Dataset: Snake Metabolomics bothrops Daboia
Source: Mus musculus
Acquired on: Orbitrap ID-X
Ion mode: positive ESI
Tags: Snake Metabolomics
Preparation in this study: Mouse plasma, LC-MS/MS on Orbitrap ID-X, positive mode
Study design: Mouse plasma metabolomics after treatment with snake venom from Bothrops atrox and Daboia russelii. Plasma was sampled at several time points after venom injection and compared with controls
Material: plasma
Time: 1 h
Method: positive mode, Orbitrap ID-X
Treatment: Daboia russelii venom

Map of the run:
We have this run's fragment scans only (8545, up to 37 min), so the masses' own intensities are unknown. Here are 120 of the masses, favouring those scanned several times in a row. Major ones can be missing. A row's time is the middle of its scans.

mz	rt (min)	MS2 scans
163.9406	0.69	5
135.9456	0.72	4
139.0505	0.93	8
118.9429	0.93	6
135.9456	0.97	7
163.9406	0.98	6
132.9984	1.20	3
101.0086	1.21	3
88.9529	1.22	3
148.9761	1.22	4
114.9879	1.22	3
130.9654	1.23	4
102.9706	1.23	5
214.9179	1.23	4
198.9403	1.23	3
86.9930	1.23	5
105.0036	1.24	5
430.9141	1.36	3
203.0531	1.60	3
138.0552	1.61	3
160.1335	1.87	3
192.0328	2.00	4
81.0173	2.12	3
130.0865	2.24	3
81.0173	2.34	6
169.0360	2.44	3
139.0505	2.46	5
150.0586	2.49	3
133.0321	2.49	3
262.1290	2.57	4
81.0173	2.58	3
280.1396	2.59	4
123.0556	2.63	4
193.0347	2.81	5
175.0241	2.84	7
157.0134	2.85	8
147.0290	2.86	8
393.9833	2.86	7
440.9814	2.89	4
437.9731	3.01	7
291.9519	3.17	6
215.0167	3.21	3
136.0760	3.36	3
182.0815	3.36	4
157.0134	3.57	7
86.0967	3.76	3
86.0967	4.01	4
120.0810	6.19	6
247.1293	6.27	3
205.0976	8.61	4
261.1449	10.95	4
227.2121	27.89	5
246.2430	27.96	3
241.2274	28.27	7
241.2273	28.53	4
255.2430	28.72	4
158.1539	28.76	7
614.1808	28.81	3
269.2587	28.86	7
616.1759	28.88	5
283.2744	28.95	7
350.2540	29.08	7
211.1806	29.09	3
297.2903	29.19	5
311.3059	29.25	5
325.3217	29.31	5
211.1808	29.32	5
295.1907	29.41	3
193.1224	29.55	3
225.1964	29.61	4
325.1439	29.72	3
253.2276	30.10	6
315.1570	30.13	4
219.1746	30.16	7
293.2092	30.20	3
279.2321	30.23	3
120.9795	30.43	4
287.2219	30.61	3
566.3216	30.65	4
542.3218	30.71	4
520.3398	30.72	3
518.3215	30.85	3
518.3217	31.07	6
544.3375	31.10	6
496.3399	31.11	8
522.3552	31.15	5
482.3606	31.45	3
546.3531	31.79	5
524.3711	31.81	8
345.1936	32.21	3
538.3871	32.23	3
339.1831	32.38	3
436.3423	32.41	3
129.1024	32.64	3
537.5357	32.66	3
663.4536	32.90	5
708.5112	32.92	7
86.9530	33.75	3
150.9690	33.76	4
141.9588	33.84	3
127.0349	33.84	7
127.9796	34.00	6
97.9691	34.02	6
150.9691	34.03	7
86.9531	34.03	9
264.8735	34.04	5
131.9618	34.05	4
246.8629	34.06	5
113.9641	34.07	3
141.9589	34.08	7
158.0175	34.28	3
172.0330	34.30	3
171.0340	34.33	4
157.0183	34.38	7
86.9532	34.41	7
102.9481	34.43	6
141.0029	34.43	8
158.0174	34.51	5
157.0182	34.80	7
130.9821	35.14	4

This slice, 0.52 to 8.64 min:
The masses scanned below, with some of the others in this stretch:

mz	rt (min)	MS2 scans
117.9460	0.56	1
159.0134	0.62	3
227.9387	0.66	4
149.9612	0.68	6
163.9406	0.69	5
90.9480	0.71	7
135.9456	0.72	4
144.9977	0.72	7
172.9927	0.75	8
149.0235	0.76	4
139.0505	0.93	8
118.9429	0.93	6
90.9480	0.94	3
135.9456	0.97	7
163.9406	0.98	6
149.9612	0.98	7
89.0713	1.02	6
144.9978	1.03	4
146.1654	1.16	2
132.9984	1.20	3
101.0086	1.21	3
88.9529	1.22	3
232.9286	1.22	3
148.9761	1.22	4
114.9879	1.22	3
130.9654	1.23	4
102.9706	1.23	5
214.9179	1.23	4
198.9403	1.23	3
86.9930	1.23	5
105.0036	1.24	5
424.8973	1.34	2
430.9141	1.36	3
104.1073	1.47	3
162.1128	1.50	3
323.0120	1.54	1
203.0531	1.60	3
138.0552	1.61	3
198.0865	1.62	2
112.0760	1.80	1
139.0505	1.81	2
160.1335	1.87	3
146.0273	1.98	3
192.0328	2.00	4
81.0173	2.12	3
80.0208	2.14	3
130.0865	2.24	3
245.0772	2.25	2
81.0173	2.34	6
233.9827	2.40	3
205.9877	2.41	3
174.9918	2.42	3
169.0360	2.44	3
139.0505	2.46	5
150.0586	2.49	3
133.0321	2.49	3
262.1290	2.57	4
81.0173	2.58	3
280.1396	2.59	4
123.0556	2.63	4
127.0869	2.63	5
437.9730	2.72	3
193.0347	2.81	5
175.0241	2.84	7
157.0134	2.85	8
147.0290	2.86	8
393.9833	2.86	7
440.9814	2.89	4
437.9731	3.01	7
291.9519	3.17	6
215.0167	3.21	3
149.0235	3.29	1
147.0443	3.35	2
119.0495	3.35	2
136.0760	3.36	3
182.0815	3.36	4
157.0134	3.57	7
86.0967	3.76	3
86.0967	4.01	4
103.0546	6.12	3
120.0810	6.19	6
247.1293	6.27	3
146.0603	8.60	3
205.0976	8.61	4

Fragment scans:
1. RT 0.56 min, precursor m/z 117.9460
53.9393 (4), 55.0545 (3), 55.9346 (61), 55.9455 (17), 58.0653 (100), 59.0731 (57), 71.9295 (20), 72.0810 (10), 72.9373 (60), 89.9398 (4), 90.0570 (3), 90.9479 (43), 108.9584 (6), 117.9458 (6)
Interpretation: Reads as inorganic or metal-containing ion.

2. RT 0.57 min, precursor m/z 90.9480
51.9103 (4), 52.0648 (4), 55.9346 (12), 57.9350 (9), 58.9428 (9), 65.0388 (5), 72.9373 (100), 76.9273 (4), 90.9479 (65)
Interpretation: Precursor loses H2O to 72.9373.

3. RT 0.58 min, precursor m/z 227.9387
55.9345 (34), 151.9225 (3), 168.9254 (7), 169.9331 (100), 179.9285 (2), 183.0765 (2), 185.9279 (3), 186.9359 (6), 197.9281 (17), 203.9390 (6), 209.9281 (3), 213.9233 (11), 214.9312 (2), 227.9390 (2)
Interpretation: Reads as inorganic or metal-containing ion.

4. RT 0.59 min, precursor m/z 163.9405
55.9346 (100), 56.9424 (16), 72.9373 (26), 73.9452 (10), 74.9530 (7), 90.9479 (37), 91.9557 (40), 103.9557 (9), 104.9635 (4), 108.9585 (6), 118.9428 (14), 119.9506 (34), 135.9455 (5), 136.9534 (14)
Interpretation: Reads as inorganic or metal-containing ion.

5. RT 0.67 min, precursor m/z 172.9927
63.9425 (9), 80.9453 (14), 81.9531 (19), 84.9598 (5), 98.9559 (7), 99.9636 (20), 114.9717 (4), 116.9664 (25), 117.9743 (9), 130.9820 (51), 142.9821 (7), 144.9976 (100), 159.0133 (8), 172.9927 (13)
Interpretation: Reads as inorganic or metal-containing ion.

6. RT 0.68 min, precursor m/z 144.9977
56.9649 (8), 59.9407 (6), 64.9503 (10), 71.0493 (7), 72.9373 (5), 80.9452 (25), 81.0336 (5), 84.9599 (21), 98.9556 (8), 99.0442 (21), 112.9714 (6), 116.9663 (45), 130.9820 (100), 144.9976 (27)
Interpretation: Reads as inorganic or metal-containing ion.

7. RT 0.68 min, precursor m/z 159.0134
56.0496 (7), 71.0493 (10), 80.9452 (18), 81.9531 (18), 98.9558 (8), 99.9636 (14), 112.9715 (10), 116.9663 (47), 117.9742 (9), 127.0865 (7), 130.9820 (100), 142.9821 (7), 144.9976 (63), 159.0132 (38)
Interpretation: Reads as inorganic or metal-containing ion.

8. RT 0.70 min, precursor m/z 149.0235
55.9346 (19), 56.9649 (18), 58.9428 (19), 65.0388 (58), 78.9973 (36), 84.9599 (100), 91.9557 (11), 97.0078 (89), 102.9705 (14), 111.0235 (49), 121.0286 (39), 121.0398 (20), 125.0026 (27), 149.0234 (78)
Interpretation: Best ion formula, uncertain: C8H5O3+. Much of the strong signal is not assigned to this ion.

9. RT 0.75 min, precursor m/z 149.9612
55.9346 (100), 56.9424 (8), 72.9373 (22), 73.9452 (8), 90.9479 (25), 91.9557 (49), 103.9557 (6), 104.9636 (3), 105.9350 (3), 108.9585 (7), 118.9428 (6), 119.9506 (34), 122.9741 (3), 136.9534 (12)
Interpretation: Reads as inorganic or metal-containing ion.

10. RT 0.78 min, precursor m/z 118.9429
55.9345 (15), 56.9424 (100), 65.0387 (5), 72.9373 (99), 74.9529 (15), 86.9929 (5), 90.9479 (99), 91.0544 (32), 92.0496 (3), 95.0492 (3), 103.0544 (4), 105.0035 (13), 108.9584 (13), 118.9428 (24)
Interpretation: Reads as inorganic or metal-containing ion.

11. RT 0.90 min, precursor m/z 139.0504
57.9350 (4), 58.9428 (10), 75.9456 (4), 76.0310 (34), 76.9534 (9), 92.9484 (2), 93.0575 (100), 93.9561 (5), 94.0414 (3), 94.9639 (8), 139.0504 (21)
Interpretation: C6H7N2O2+; most likely C6H6N2O2 as [M+H]+. No structure assigned.

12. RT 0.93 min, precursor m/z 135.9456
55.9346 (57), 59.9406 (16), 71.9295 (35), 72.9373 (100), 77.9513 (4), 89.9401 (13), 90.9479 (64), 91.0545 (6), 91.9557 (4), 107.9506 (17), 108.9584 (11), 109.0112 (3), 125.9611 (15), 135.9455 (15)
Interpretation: Reads as inorganic or metal-containing ion.

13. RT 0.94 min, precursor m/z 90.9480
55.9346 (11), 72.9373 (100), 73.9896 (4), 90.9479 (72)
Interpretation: Reads as inorganic or metal-containing ion. A better scan would help confirm this.

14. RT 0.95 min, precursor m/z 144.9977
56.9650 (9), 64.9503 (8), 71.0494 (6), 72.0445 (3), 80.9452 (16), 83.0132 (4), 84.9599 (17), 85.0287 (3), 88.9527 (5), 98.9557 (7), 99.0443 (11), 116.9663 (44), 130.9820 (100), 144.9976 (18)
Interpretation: Reads as inorganic or metal-containing ion.

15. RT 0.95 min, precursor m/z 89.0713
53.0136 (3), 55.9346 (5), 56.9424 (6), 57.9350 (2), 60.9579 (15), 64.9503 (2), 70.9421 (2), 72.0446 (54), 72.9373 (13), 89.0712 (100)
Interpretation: C3H9N2O+; most likely C3H8N2O as [M+H]+. No structure assigned.
Candidates for C3H8N2O [M+H]+, with the chance of each:
  1,1-Dimethylurea, CN(C)C(N)=O 15%
  ethylurea, CCNC(N)=O 8%
  alaninamide, CC(N)C(N)=O 6%
  beta-alaninamide, NCCC(N)=O 5%
  none of these 66%
Annotated peaks:
  89.0712 precursor
  72.0446 C3H6NO+

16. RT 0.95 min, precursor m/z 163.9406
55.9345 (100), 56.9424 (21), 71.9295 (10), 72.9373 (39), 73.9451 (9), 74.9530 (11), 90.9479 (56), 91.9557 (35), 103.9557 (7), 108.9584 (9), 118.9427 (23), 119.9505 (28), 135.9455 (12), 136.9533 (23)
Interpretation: Reads as inorganic or metal-containing ion.

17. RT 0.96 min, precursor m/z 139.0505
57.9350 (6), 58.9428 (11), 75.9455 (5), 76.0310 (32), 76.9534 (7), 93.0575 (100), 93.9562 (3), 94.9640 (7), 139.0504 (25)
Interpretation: C6H7N2O2+; most likely C6H6N2O2 as [M+H]+. No structure assigned.

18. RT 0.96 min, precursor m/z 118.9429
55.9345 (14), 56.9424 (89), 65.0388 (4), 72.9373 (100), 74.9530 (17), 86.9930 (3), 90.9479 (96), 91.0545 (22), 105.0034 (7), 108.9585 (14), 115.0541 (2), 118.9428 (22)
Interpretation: Reads as inorganic or metal-containing ion.

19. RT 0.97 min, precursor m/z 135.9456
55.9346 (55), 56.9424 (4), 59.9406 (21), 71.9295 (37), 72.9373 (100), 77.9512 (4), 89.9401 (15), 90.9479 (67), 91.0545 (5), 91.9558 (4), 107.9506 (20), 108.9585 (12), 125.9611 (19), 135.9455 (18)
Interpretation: Reads as inorganic or metal-containing ion.

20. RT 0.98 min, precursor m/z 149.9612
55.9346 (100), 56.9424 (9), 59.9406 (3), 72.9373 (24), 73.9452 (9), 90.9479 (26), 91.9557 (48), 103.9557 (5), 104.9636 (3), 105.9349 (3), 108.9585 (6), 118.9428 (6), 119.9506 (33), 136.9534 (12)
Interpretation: Reads as inorganic or metal-containing ion.

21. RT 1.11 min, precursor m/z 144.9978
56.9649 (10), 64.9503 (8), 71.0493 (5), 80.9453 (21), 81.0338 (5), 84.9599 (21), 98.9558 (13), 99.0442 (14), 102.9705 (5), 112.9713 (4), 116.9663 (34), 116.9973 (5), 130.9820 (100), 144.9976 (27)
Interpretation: Reads as inorganic or metal-containing ion.

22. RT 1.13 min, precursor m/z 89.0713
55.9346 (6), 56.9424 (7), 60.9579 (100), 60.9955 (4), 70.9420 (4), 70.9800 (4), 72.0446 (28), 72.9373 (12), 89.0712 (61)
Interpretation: Reads as inorganic or metal-containing ion.

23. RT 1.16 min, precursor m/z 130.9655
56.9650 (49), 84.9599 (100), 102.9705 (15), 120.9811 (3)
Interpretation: Reads as inorganic or metal-containing ion.

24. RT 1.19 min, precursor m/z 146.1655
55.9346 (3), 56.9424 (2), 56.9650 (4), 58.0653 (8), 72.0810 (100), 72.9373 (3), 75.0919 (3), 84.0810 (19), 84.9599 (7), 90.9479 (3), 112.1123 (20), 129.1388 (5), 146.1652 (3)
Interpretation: spermidine, C7H19N3, [M+H]+, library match (level 2). SMILES NCCCCNCCCN. Belongs to Organonitrogen compounds.
Annotated peaks:
  146.1652 precursor
  129.1388 C7H17N2+
  75.0919 C3H11N2+
  72.0810 C4H10N+
  58.0653 C3H8N+

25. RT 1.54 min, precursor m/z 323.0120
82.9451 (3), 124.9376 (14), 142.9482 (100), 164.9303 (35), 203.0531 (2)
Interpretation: Reads as inorganic or metal-containing ion.

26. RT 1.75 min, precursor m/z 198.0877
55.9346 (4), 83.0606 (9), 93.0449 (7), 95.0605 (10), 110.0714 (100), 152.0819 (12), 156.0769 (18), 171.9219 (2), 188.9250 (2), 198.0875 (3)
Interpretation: [M+H]+ of N-Acetylhistidine (C8H11N3O3); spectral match. O=C(O)C(Cc1c[nH]cn1)NC(C)=O Isomers are not excluded. Class: Organic acids and derivatives > Carboxylic acids and derivatives.
Annotated peaks:
  198.0875 precursor
  156.0769 C6H10N3O2+
  152.0819 C7H10N3O+
  110.0714 C5H8N3+ histidine immonium
  95.0605 C5H7N2+
  93.0449 C5H5N2+
  83.0606 C4H7N2+

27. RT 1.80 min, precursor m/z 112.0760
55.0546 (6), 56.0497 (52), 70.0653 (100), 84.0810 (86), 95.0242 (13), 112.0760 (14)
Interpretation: The ion is C6H10NO+.
Annotated peaks:
  112.0760 precursor
  84.0810 C5H10N+
  70.0653 C4H8N+
  56.0497 C3H6N+
  55.0546 C4H7+

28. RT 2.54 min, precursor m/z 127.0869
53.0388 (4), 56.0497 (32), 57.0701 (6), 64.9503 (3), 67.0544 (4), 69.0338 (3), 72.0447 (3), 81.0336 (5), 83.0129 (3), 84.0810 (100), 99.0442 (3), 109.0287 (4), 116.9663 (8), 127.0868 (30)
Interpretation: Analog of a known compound (C=CC(=O)NC(=O)C1CCCCN1); mass difference -56.0262, -C3H4O. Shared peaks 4, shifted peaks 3. So [M+H]+ of C6H10N2O. The scaffold is a hypothesis.
Annotated peaks:
  127.0868 precursor
  84.0810 C5H10N+
  72.0447 C3H6NO+
  67.0544 C5H7+
  56.0497 C3H6N+

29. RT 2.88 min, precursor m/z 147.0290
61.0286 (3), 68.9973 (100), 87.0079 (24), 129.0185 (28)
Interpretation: The ion is C5H7O5+. May be an in-source fragment.
Annotated peaks:
  129.0185 C5H5O4+
  87.0079 C3H3O3+
  68.9973 C3HO2+

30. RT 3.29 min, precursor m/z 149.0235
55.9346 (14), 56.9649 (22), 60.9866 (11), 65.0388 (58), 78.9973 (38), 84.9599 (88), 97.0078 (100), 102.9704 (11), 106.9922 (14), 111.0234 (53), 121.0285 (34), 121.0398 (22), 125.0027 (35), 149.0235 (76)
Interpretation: Best ion formula, uncertain: C8H5O3+. Much of the strong signal is not assigned to this ion.

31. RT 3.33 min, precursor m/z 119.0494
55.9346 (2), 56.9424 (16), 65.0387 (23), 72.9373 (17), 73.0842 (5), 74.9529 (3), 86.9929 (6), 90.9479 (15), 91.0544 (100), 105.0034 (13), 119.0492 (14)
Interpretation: The ion is C8H7O+.
Annotated peaks:
  119.0492 precursor
  91.0544 C7H7+
  65.0387 C5H5+

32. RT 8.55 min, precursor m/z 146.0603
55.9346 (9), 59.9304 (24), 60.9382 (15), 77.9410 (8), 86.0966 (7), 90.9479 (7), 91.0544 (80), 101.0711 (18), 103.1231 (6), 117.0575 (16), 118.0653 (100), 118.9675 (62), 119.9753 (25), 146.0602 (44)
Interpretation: The ion is C9H8NO+. May be an in-source fragment.
Annotated peaks:
  146.0602 precursor
  118.0653 C8H8N+
  117.0575 C8H7N+•
  91.0544 C7H7+

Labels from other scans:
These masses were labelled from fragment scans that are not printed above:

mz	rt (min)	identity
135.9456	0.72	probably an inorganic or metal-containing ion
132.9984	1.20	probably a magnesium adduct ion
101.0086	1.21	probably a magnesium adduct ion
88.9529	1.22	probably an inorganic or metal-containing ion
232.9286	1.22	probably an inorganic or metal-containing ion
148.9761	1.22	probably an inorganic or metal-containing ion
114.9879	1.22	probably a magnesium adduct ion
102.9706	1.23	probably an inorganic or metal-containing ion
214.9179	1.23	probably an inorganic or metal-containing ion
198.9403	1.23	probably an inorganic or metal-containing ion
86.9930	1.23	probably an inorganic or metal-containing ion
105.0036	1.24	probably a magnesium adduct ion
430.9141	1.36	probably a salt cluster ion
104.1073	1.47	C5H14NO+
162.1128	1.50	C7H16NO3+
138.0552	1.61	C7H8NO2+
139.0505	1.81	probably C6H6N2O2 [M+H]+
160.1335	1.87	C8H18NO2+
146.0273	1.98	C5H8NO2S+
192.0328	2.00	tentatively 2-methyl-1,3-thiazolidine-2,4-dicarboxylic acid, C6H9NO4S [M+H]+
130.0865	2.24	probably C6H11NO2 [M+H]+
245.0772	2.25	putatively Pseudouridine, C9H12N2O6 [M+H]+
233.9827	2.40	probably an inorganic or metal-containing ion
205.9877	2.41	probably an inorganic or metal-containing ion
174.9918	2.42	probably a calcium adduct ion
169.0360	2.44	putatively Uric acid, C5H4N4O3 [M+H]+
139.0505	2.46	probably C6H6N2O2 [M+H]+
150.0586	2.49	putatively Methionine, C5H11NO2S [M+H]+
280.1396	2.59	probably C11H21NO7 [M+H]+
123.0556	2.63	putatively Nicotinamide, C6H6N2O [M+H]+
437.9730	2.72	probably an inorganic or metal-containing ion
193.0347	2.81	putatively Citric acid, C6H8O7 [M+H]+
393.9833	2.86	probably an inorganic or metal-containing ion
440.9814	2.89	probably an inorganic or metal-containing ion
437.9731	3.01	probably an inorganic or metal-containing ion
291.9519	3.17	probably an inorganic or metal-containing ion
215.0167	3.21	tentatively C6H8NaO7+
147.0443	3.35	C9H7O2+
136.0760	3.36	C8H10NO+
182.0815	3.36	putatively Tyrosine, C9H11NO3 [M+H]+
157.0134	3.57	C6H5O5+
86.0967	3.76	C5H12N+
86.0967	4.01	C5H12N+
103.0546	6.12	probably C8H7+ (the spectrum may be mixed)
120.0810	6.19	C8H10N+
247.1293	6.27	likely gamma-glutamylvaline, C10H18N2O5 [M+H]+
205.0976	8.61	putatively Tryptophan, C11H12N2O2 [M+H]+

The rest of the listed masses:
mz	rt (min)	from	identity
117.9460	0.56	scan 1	probably an inorganic or metal-containing ion
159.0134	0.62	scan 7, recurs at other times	probably an inorganic or metal-containing ion (perhaps background, or a peak's tail)
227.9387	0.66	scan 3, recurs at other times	probably an inorganic or metal-containing ion (perhaps background, or a peak's tail)
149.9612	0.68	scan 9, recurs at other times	probably an inorganic or metal-containing ion (perhaps background, or a peak's tail)
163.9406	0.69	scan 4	probably an inorganic or metal-containing ion
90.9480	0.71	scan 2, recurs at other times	no label (perhaps background, or a peak's tail)
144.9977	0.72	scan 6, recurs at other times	probably an inorganic or metal-containing ion (perhaps background, or a peak's tail)
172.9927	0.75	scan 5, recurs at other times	probably an inorganic or metal-containing ion (perhaps background, or a peak's tail)
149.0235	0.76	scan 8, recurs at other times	tentatively C8H5O3+ (the spectrum may be mixed) (perhaps background, or a peak's tail)
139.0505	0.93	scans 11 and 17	probably C6H6N2O2 [M+H]+
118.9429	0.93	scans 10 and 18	probably an inorganic or metal-containing ion
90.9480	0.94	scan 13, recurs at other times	probably an inorganic or metal-containing ion (perhaps background, or a peak's tail)
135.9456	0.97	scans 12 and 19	probably an inorganic or metal-containing ion
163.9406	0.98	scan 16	probably an inorganic or metal-containing ion
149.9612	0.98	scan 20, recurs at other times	probably an inorganic or metal-containing ion (perhaps background, or a peak's tail)
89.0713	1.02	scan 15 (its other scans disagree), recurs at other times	probably C3H8N2O [M+H]+ (perhaps background, or a peak's tail)
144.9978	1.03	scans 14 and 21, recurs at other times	probably an inorganic or metal-containing ion (perhaps background, or a peak's tail)
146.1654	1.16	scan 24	putatively spermidine, C7H19N3 [M+H]+
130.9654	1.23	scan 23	probably an inorganic or metal-containing ion
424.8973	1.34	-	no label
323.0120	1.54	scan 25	probably an inorganic or metal-containing ion
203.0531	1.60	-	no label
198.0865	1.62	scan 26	putatively N-Acetylhistidine, C8H11N3O3 [M+H]+
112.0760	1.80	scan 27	C6H10NO+
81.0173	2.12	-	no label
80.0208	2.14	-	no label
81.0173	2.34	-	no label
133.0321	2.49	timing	probably [M+H-NH3]+ of the molecule that gives 150.0586 (putatively Methionine)
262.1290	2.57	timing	probably [M+H-H2O]+ of the molecule that gives 280.1396 (C11H21NO7)
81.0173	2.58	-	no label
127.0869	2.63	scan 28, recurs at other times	probably C6H10N2O [M+H]+ (perhaps background, or a peak's tail)
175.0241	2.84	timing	probably [M+H-H2O]+ of the molecule that gives 193.0347 (putatively Citric acid)
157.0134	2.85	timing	probably [M+H-2H2O]+ of the molecule that gives 193.0347 (putatively Citric acid)
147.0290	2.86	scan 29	C5H7O5+
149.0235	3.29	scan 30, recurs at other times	tentatively C8H5O3+ (the spectrum may be mixed) (perhaps background, or a peak's tail)
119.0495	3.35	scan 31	C8H7O+
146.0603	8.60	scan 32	C9H8NO+

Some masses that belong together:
- At 2.49 min, 2 masses probably come from one molecule, putatively Methionine (C5H11NO2S): 150.0586 [M+H]+ and 133.0321 [M+H-NH3]+.
- At 2.59 min, 2 masses probably come from one molecule, C11H21NO7: 280.1396 [M+H]+ and 262.1290 [M+H-H2O]+.
- At 2.81 min, 3 masses probably come from one molecule, putatively Citric acid (C6H8O7): 193.0347 [M+H]+, 175.0241 [M+H-H2O]+ and 157.0134 [M+H-2H2O]+.